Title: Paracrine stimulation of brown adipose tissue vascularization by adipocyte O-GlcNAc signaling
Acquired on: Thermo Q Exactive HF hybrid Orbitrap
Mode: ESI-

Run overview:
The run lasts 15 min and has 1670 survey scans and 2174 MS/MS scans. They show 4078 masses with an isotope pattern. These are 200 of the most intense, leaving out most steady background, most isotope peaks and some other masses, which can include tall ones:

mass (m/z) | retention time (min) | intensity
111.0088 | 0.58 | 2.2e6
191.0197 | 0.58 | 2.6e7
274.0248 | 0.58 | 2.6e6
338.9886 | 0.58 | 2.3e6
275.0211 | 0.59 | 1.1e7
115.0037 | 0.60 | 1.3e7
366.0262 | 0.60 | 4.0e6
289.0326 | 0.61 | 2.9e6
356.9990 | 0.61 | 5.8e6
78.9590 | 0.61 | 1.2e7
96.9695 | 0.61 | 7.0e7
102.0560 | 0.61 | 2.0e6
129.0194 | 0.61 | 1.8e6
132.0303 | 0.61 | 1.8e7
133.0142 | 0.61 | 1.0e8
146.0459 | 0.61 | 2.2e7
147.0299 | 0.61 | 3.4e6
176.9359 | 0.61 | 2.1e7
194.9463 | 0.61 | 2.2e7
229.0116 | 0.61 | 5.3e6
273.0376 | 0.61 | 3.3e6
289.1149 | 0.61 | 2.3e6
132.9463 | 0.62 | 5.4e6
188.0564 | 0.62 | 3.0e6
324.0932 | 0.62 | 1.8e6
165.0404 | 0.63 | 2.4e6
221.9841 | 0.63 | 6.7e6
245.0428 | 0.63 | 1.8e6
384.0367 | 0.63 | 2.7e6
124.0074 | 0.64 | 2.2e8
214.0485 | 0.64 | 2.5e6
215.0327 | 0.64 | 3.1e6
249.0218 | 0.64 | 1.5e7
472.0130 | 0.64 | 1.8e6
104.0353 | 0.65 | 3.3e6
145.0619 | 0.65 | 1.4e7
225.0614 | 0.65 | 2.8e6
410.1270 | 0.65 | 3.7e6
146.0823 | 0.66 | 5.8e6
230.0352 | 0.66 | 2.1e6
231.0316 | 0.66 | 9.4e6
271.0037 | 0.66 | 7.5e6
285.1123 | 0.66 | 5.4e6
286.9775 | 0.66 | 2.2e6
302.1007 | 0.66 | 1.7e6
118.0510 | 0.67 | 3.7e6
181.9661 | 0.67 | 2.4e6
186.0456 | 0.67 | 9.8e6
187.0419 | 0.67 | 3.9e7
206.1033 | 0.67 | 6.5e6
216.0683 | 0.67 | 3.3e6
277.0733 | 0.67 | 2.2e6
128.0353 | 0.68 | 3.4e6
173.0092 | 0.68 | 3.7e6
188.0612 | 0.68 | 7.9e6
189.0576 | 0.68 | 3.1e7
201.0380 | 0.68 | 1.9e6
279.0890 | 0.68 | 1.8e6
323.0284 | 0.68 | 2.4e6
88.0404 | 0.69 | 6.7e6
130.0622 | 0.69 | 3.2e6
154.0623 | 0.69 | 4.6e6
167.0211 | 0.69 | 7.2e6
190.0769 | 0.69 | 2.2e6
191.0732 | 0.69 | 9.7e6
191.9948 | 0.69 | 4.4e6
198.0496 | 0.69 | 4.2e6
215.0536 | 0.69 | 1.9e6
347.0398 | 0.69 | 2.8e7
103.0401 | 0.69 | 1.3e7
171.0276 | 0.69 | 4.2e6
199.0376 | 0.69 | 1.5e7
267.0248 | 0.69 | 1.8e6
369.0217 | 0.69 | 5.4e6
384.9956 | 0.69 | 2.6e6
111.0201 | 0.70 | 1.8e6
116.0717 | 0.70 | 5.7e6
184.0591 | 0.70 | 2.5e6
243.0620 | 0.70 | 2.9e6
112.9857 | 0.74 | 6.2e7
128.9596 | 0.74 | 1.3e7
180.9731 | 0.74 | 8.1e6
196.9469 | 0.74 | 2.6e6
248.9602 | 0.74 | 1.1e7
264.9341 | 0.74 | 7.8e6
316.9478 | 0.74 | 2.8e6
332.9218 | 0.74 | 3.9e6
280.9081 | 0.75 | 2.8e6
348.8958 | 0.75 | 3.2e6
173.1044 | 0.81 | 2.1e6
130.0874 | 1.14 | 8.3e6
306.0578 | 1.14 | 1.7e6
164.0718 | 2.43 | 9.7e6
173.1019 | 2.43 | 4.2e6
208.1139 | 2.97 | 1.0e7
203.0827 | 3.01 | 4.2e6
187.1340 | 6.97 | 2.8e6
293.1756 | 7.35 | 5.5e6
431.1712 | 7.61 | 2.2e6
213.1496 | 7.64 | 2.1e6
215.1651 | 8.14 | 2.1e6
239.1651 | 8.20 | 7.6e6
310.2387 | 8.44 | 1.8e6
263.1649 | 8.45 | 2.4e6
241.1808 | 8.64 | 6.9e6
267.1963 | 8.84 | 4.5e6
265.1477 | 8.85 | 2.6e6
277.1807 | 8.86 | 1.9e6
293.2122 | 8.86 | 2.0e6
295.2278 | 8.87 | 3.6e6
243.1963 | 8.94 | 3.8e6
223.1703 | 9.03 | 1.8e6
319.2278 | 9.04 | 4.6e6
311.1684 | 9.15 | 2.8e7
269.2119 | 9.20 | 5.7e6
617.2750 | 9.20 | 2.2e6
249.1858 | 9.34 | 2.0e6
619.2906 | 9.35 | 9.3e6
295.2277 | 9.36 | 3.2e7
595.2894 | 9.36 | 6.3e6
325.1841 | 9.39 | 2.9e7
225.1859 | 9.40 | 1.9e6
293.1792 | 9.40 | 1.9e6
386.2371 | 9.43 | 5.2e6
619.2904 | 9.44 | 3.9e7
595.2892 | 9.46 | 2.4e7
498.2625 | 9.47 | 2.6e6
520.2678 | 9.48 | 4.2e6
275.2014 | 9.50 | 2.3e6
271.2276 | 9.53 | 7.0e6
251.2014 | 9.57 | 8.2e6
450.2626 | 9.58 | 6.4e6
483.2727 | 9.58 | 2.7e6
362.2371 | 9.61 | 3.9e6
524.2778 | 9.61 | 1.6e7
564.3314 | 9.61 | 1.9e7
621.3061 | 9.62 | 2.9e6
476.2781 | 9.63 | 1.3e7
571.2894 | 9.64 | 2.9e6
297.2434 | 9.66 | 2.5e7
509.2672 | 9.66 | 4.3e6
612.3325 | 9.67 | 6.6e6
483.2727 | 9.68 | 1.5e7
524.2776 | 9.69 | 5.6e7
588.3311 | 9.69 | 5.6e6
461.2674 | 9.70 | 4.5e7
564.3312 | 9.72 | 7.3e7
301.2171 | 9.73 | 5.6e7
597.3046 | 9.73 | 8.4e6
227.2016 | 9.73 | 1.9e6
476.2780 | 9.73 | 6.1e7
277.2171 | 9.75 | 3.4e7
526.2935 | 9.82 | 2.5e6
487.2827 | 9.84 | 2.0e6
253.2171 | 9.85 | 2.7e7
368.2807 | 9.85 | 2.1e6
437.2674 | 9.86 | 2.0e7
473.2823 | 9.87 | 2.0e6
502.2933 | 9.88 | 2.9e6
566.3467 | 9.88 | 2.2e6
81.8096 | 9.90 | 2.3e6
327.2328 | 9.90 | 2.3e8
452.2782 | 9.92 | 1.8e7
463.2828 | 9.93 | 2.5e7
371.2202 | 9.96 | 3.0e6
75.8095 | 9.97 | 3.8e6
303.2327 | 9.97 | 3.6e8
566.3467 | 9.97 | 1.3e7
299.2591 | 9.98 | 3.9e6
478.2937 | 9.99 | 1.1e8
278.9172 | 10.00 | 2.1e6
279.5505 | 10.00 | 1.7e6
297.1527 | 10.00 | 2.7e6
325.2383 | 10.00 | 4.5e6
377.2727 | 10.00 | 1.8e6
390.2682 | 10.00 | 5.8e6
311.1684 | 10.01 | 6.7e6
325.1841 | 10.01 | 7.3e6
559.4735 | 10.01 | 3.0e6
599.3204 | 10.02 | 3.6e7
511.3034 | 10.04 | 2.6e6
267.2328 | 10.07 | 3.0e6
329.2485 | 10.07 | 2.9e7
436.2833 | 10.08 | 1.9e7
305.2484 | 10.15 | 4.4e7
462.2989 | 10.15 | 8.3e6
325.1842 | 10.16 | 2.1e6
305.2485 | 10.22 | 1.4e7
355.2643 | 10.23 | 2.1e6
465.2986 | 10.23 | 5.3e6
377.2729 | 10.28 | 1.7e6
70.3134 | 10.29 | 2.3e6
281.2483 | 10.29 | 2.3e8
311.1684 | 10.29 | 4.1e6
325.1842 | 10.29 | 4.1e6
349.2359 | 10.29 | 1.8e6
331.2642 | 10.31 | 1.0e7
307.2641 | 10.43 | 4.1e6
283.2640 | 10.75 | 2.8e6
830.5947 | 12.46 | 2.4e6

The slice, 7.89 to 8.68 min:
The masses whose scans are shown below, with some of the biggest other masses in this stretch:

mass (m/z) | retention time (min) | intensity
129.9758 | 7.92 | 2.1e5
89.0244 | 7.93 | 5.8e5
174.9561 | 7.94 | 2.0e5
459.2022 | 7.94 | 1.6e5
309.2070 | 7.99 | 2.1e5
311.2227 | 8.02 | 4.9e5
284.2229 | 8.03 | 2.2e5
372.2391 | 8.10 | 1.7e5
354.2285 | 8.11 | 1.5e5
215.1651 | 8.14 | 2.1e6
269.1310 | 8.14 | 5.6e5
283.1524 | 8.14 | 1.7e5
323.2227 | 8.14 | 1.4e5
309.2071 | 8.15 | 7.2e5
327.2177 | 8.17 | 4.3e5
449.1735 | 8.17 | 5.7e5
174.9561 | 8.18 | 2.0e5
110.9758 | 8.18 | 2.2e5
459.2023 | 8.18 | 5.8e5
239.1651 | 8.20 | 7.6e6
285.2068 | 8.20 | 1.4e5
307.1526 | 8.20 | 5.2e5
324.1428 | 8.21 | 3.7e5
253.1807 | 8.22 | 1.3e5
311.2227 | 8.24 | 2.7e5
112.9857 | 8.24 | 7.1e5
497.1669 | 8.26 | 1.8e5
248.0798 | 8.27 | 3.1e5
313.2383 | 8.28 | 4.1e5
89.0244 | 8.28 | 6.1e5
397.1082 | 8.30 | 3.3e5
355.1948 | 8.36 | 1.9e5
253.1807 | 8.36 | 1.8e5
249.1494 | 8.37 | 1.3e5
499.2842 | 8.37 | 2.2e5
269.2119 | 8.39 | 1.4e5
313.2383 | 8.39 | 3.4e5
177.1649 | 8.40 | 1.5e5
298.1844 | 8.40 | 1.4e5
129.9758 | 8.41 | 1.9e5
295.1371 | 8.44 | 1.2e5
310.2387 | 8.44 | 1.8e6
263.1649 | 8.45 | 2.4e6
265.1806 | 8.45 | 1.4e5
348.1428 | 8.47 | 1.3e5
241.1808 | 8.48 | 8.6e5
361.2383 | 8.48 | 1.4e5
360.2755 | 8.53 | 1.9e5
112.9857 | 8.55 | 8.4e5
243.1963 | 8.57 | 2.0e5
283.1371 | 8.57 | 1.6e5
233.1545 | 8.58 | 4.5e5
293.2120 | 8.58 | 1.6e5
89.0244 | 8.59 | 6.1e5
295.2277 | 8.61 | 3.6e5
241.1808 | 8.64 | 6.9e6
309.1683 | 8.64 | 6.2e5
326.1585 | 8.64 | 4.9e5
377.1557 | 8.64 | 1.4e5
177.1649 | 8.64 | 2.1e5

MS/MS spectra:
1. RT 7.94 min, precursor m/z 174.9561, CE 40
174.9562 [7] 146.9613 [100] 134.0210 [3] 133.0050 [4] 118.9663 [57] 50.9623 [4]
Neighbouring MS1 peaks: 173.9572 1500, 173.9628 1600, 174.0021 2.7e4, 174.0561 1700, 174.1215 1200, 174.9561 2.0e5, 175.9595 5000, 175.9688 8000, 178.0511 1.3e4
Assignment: Likely inorganic or metal-containing ion. This scan alone may not settle the call.

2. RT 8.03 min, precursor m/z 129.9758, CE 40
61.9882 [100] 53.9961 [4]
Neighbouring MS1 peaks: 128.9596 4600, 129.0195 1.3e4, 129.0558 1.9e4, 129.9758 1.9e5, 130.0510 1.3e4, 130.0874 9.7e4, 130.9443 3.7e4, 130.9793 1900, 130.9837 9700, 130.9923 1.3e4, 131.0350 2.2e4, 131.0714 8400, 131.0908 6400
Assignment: Likely inorganic or metal-containing ion. This scan alone may not settle the call.

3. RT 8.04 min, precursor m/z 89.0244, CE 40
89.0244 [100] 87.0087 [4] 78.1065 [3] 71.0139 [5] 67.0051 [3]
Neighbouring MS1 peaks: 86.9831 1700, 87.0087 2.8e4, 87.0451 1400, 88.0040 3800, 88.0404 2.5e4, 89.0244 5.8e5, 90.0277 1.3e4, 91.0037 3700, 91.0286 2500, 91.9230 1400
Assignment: Tentatively Dihydroxyacetone, O=C(CO)CO or a related isomer (C3H6O3, [M-H]-).

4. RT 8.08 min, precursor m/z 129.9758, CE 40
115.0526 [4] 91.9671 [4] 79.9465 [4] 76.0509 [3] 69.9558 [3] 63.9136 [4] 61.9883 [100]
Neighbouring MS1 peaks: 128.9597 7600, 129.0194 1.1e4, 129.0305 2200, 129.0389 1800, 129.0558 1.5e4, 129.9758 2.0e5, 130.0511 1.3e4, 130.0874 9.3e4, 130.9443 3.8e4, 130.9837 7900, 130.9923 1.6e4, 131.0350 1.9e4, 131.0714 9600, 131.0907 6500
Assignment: Likely inorganic or metal-containing ion. This scan alone may not settle the call.

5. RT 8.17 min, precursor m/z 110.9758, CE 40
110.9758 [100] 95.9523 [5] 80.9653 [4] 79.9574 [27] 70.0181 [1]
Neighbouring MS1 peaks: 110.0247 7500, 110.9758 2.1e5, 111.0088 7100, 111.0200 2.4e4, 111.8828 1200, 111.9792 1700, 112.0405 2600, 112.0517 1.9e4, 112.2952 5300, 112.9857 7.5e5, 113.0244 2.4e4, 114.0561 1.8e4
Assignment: Tentatively Methyl bisulfate, COS(=O)(=O)O or a related isomer (CH4O4S, [M-H]-). Class: Organic sulfuric acids and derivatives.
Fragment ions:
- m/z 80.9653 HO3S- (loss of CH2O)
- m/z 110.9758 CH3O4S- precursor
Possible structures for CH4O4S [M-H]- (probability):
- Methyl bisulfate, COS(=O)(=O)O, p=0.48
- something else, p=0.52

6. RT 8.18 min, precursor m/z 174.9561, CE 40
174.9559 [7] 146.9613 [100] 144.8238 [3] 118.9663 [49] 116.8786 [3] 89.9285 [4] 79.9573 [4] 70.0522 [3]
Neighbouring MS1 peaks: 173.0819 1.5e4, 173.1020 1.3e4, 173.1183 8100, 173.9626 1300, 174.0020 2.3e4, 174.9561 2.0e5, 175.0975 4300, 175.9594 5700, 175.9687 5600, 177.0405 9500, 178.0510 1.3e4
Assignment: Probably not a sample metabolite as such: calcium adduct ion, CaC3H3O6-. This scan alone may not settle the call.

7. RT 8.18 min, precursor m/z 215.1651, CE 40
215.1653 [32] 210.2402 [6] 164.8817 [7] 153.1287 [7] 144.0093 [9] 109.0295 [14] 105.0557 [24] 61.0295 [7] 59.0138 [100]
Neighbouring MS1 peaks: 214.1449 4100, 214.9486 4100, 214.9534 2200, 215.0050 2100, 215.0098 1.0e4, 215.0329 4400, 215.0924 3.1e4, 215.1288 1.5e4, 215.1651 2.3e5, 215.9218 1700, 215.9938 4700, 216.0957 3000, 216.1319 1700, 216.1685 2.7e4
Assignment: [M-H]- of C12H24O3; probably 3-hydroxylauric acid, CCCCCCCCCC(O)CC(=O)O or a near isomer.
Fragment ions:
- m/z 59.0138 C2H3O2-
- m/z 61.0295 C2H5O2-
- m/z 105.0557 C4H9O3-
- m/z 153.1287 C10H17O- (loss of C2H6O2)
- m/z 215.1653 C12H23O3- precursor

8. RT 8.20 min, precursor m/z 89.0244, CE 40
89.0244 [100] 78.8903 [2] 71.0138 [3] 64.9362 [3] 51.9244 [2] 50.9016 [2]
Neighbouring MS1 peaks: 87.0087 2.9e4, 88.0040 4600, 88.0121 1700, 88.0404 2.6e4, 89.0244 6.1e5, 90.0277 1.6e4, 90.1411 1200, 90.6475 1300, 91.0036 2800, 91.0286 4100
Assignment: Ion formula C3H5O3-; adduct and structure open. May be an in-source fragment.

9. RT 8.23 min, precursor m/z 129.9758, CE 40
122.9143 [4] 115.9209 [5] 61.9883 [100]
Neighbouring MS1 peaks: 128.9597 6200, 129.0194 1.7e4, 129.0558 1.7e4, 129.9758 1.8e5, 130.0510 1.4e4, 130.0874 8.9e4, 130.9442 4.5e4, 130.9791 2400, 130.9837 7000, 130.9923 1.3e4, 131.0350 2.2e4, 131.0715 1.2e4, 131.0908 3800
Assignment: Likely inorganic or metal-containing ion. This scan alone may not settle the call.

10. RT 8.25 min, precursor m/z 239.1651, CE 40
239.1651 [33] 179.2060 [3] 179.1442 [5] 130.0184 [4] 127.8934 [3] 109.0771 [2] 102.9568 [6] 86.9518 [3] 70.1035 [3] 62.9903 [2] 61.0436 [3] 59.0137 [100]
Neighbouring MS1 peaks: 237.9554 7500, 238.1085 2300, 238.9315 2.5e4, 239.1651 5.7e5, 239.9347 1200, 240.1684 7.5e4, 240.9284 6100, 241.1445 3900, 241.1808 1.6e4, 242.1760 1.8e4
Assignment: Ion C14H23O3-, likely [M-H]- of C14H24O3; structure open. This scan alone may not settle the call.
Fragment ions:
- m/z 59.0137 C2H3O2-
- m/z 179.1442 C12H19O- (loss of C2H4O2)
- m/z 239.1651 C14H23O3- precursor

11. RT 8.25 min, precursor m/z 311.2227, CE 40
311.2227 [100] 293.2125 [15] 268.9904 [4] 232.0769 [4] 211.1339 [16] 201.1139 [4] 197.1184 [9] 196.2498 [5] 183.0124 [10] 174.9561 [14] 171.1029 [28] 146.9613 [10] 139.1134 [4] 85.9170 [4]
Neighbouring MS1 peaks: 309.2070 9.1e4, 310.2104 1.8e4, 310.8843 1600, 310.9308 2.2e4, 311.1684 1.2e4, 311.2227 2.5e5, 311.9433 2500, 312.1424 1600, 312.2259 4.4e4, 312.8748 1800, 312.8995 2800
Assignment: Ion C18H31O4-, likely [M-H]- of C18H32O4; structure open. Class: Fatty Acyls.
Fragment ions:
- m/z 139.1134 C9H15O-
- m/z 171.1029 C9H15O3-
- m/z 197.1184 C11H17O3-
- m/z 201.1139 C10H17O4-
- m/z 211.1339 C12H19O3-
- m/z 293.2125 C18H29O3- (loss of H2O)
- m/z 311.2227 C18H31O4- precursor

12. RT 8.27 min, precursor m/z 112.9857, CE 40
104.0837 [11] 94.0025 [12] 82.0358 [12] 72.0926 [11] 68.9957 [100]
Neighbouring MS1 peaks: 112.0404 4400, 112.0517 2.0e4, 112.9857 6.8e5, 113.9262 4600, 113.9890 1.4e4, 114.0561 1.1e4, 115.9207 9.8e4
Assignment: Tentatively Trifluoroacetic acid, O=C(O)C(F)(F)F (C2HF3O2, [M-H]-). Class: Carboxylic acids and derivatives.
Fragment ions:
- m/z 68.9957 CF3- (loss of CO2)
Possible structures for C2HF3O2 [M-H]- (probability):
- Trifluoroacetic acid, O=C(O)C(F)(F)F, p=0.60
- 2,2-difluoro-2-hydroxyacetyl fluoride, O=C(F)C(O)(F)F, p=0.11
- 3,3,4-trifluorodioxetane, FC1OOC1(F)F, p=0.05
- something else, p=0.24

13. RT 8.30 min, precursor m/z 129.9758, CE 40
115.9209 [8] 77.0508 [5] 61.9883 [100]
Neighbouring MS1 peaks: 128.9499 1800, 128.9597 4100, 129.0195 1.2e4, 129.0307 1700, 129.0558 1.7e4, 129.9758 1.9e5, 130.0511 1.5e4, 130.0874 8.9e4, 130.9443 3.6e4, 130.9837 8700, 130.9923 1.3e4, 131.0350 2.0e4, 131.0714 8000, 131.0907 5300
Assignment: Likely inorganic or metal-containing ion. This scan alone may not settle the call.

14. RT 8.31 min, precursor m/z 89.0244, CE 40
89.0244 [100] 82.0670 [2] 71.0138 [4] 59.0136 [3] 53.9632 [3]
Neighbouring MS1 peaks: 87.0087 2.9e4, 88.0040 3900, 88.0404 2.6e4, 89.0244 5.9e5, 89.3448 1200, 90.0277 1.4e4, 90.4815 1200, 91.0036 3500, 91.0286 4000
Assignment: Tentatively Glyceraldehyde, O=CC(O)CO or a related isomer (C3H6O3, [M-H]-). Class: Organooxygen compounds.
Fragment ions:
- m/z 59.0136 C2H3O2- (loss of CH2O)
- m/z 71.0138 C3H3O2- (loss of H2O)
- m/z 89.0244 C3H5O3- precursor
Possible structures for C3H6O3 [M-H]- (probability):
- Glyceraldehyde, O=CC(O)CO, p=0.41
- 3-(hydroxymethyl)oxiran-2-ol, OCC1OC1O, p=0.07
- 2-(hydroxymethyl)oxiran-2-ol, OCC1(O)CO1, p=0.07
- something else, p=0.45

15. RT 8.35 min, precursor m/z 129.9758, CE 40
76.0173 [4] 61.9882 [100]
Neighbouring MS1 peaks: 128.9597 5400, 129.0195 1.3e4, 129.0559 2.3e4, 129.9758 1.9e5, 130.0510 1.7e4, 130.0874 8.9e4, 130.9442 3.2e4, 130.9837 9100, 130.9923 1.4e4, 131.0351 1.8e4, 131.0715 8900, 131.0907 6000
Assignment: Likely inorganic or metal-containing ion. This scan alone may not settle the call.

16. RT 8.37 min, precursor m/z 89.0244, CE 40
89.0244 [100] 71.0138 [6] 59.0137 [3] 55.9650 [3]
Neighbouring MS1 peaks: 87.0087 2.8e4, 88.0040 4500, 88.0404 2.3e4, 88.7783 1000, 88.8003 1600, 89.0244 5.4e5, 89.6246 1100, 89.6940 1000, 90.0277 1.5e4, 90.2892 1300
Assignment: Ion C3H5O3-, likely [M-H]- of C3H6O3; structure open.
Fragment ions:
- m/z 59.0137 C2H3O2- (loss of CH2O)
- m/z 71.0138 C3H3O2- (loss of H2O)
- m/z 89.0244 C3H5O3- precursor
Possible structures for C3H6O3 [M-H]- (probability):
- 2-(hydroxymethyl)oxiran-2-ol, OCC1(O)CO1, p=0.27
- 3-(hydroxymethyl)oxiran-2-ol, OCC1OC1O, p=0.15
- Glyceraldehyde, O=CC(O)CO, p=0.13
- Dihydroxyacetone, O=C(CO)CO, p=0.05
- something else, p=0.40

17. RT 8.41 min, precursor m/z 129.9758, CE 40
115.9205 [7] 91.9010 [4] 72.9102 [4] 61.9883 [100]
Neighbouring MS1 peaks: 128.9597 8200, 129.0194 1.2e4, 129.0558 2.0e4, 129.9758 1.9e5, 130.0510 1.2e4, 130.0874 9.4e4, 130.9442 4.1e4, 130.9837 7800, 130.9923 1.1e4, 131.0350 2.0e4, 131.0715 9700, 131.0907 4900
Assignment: Likely inorganic or metal-containing ion. This scan alone may not settle the call.

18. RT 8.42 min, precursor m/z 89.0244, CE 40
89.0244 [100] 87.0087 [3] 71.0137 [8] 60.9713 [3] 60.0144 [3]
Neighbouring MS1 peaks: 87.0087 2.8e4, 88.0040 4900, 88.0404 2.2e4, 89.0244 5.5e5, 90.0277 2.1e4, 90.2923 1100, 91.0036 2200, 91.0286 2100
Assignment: Tentatively Lactic acid, CC(O)C(=O)O (C3H6O3, [M-H]-).

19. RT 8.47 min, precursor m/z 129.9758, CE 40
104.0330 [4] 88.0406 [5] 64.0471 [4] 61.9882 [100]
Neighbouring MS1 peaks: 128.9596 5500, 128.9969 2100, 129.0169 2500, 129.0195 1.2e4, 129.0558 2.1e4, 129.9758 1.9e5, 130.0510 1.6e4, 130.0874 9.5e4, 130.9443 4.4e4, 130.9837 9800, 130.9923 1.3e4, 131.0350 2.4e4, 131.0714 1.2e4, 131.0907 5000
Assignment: Likely inorganic or metal-containing ion. This scan alone may not settle the call.

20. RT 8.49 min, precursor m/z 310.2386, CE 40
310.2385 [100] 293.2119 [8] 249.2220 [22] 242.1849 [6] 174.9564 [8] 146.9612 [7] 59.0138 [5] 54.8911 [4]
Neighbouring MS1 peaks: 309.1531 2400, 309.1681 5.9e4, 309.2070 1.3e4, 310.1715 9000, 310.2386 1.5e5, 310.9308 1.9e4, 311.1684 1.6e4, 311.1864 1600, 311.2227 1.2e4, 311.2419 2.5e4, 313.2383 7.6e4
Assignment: Ion formula probably C18H32NO3-. This scan alone may not settle the call.
Fragment ions:
- m/z 59.0138 C2H3O2-
- m/z 249.2220 C17H29O- (loss of CH3NO2)
- m/z 293.2119 C18H29O3- (loss of NH3)
- m/z 310.2385 C18H32NO3- precursor

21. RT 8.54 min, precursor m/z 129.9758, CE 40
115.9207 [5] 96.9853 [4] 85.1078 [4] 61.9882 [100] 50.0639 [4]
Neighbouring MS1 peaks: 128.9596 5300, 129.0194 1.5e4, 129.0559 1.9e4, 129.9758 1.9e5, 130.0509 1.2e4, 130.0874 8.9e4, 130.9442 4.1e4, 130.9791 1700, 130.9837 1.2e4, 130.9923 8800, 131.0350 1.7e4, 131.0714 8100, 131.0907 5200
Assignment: Likely inorganic or metal-containing ion. This scan alone may not settle the call.

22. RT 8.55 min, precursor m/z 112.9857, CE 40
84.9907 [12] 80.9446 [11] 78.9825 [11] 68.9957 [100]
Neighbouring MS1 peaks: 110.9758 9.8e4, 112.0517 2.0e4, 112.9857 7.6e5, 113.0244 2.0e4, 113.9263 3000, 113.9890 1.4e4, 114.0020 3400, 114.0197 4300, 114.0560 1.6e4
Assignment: Tentatively Trifluoroacetic acid, O=C(O)C(F)(F)F (C2HF3O2, [M-H]-). Class: Carboxylic acids and derivatives.
Fragment ions:
- m/z 68.9957 CF3- (loss of CO2)
- m/z 84.9907 CF3O- (loss of CO)
Possible structures for C2HF3O2 [M-H]- (probability):
- Trifluoroacetic acid, O=C(O)C(F)(F)F, p=0.51
- 2,2-difluoro-2-hydroxyacetyl fluoride, O=C(F)C(O)(F)F, p=0.17
- 3,3,4-trifluorodioxetane, FC1OOC1(F)F, p=0.03
- something else, p=0.29

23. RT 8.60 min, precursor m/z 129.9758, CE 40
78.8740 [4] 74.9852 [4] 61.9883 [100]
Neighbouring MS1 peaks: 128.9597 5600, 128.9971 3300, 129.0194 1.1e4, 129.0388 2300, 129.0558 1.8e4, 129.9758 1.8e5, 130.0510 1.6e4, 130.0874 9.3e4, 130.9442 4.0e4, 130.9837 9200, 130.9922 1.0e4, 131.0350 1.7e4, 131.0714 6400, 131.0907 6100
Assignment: Likely inorganic or metal-containing ion. This scan alone may not settle the call.

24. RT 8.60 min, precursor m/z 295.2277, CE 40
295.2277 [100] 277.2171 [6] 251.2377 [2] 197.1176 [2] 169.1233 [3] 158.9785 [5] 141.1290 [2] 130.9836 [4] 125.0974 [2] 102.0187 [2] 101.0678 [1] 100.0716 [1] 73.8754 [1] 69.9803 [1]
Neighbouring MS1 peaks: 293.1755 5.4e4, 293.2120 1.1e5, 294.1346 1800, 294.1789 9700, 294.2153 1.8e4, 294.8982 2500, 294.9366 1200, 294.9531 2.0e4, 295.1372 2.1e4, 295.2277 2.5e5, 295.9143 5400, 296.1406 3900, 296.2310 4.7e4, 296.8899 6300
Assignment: Ion formula C18H31O3-; adduct and structure open. This scan alone may not settle the call.

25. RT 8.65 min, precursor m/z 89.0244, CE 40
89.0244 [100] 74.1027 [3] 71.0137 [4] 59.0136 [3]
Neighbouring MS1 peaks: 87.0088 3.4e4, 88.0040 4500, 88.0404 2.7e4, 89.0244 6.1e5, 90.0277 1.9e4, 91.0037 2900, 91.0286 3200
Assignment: Ion C3H5O3-, likely [M-H]- of C3H6O3; structure open.
Fragment ions:
- m/z 59.0136 C2H3O2- (loss of CH2O)
- m/z 71.0137 C3H3O2- (loss of H2O)
- m/z 89.0244 C3H5O3- precursor
Possible structures for C3H6O3 [M-H]- (probability):
- 2-(hydroxymethyl)oxiran-2-ol, OCC1(O)CO1, p=0.27
- 3-(hydroxymethyl)oxiran-2-ol, OCC1OC1O, p=0.15
- Glyceraldehyde, O=CC(O)CO, p=0.13
- something else, p=0.45

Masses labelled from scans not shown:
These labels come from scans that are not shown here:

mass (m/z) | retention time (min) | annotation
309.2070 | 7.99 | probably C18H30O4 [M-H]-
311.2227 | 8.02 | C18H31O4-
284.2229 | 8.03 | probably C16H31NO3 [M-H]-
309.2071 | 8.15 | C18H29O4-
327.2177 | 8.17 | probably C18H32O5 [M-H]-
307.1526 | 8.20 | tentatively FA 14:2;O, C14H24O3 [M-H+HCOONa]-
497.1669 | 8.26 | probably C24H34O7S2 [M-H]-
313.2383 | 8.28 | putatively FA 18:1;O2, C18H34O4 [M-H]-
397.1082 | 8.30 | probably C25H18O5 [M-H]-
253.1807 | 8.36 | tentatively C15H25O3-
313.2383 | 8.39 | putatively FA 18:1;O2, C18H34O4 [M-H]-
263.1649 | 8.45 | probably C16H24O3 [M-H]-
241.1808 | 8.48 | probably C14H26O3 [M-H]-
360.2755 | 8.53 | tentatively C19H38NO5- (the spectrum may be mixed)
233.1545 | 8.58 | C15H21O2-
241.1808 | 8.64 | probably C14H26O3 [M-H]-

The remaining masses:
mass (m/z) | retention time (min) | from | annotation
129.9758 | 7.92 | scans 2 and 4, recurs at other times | probably an inorganic or metal-containing ion (perhaps background, or a peak's tail)
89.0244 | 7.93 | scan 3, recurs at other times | tentatively Dihydroxyacetone or an isomer, C3H6O3 [M-H]- (perhaps background, or a peak's tail)
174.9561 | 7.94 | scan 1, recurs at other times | probably an inorganic or metal-containing ion (perhaps background, or a peak's tail)
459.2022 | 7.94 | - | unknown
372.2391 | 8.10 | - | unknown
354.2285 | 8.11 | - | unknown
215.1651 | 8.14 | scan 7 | likely 3-hydroxylauric acid or an isomer, C12H24O3 [M-H]-
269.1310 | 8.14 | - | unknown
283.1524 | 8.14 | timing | probably [M-H+HCOONa]- of the molecule that gives 215.1651 (likely 3-hydroxylauric acid or an isomer)
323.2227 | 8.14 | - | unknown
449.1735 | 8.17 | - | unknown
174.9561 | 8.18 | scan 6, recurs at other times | probably a calcium adduct ion (perhaps background, or a peak's tail)
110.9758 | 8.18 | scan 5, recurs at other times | tentatively Methyl bisulfate or an isomer, CH4O4S [M-H]- (perhaps background, or a peak's tail)
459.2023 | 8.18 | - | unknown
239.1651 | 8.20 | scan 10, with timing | probably [M-H]- of the molecule that gives 307.1526 (tentatively FA 14:2;O)
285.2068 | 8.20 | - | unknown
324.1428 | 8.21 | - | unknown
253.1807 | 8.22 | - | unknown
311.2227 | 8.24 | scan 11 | probably C18H32O4 [M-H]-
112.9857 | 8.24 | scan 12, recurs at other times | tentatively Trifluoroacetic acid, C2HF3O2 [M-H]-, usually a lab contaminant (perhaps background, or a peak's tail)
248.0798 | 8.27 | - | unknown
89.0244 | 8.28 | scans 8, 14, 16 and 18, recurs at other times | tentatively Glyceraldehyde or an isomer, C3H6O3 [M-H]- (perhaps background, or a peak's tail)
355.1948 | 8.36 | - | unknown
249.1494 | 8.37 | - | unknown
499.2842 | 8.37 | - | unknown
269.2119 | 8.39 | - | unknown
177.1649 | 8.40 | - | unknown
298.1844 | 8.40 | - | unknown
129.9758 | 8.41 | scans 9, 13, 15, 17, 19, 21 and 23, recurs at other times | probably an inorganic or metal-containing ion (perhaps background, or a peak's tail)
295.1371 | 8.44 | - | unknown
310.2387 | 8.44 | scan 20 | tentatively C18H32NO3-
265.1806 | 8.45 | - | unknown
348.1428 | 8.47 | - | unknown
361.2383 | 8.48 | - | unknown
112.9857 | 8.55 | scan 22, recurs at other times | tentatively Trifluoroacetic acid, C2HF3O2 [M-H]-, usually a lab contaminant (perhaps background, or a peak's tail)
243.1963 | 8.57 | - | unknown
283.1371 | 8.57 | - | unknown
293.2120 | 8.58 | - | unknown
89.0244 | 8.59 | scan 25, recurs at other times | probably C3H6O3 [M-H]- (perhaps background, or a peak's tail)
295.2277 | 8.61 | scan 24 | probably C18H31O3-
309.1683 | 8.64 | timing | probably [M-H+HCOONa]- of the molecule that gives 241.1808 (C14H26O3)
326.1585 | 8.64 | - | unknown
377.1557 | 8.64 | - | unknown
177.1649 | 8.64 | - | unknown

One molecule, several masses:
- At 8.14 min, 2 masses probably come from one molecule, likely 3-hydroxylauric acid or an isomer (C12H24O3): 215.1651 [M-H]- and 283.1524 [M-H+HCOONa]-.
- At 8.20 min, 2 masses probably come from one molecule, tentatively FA 14:2;O (C14H24O3): 307.1526 [M-H+HCOONa]- and 239.1651 [M-H]-.
- At 8.64 min, 2 masses probably come from one molecule, C14H26O3: 241.1808 [M-H]- and 309.1683 [M-H+HCOONa]-.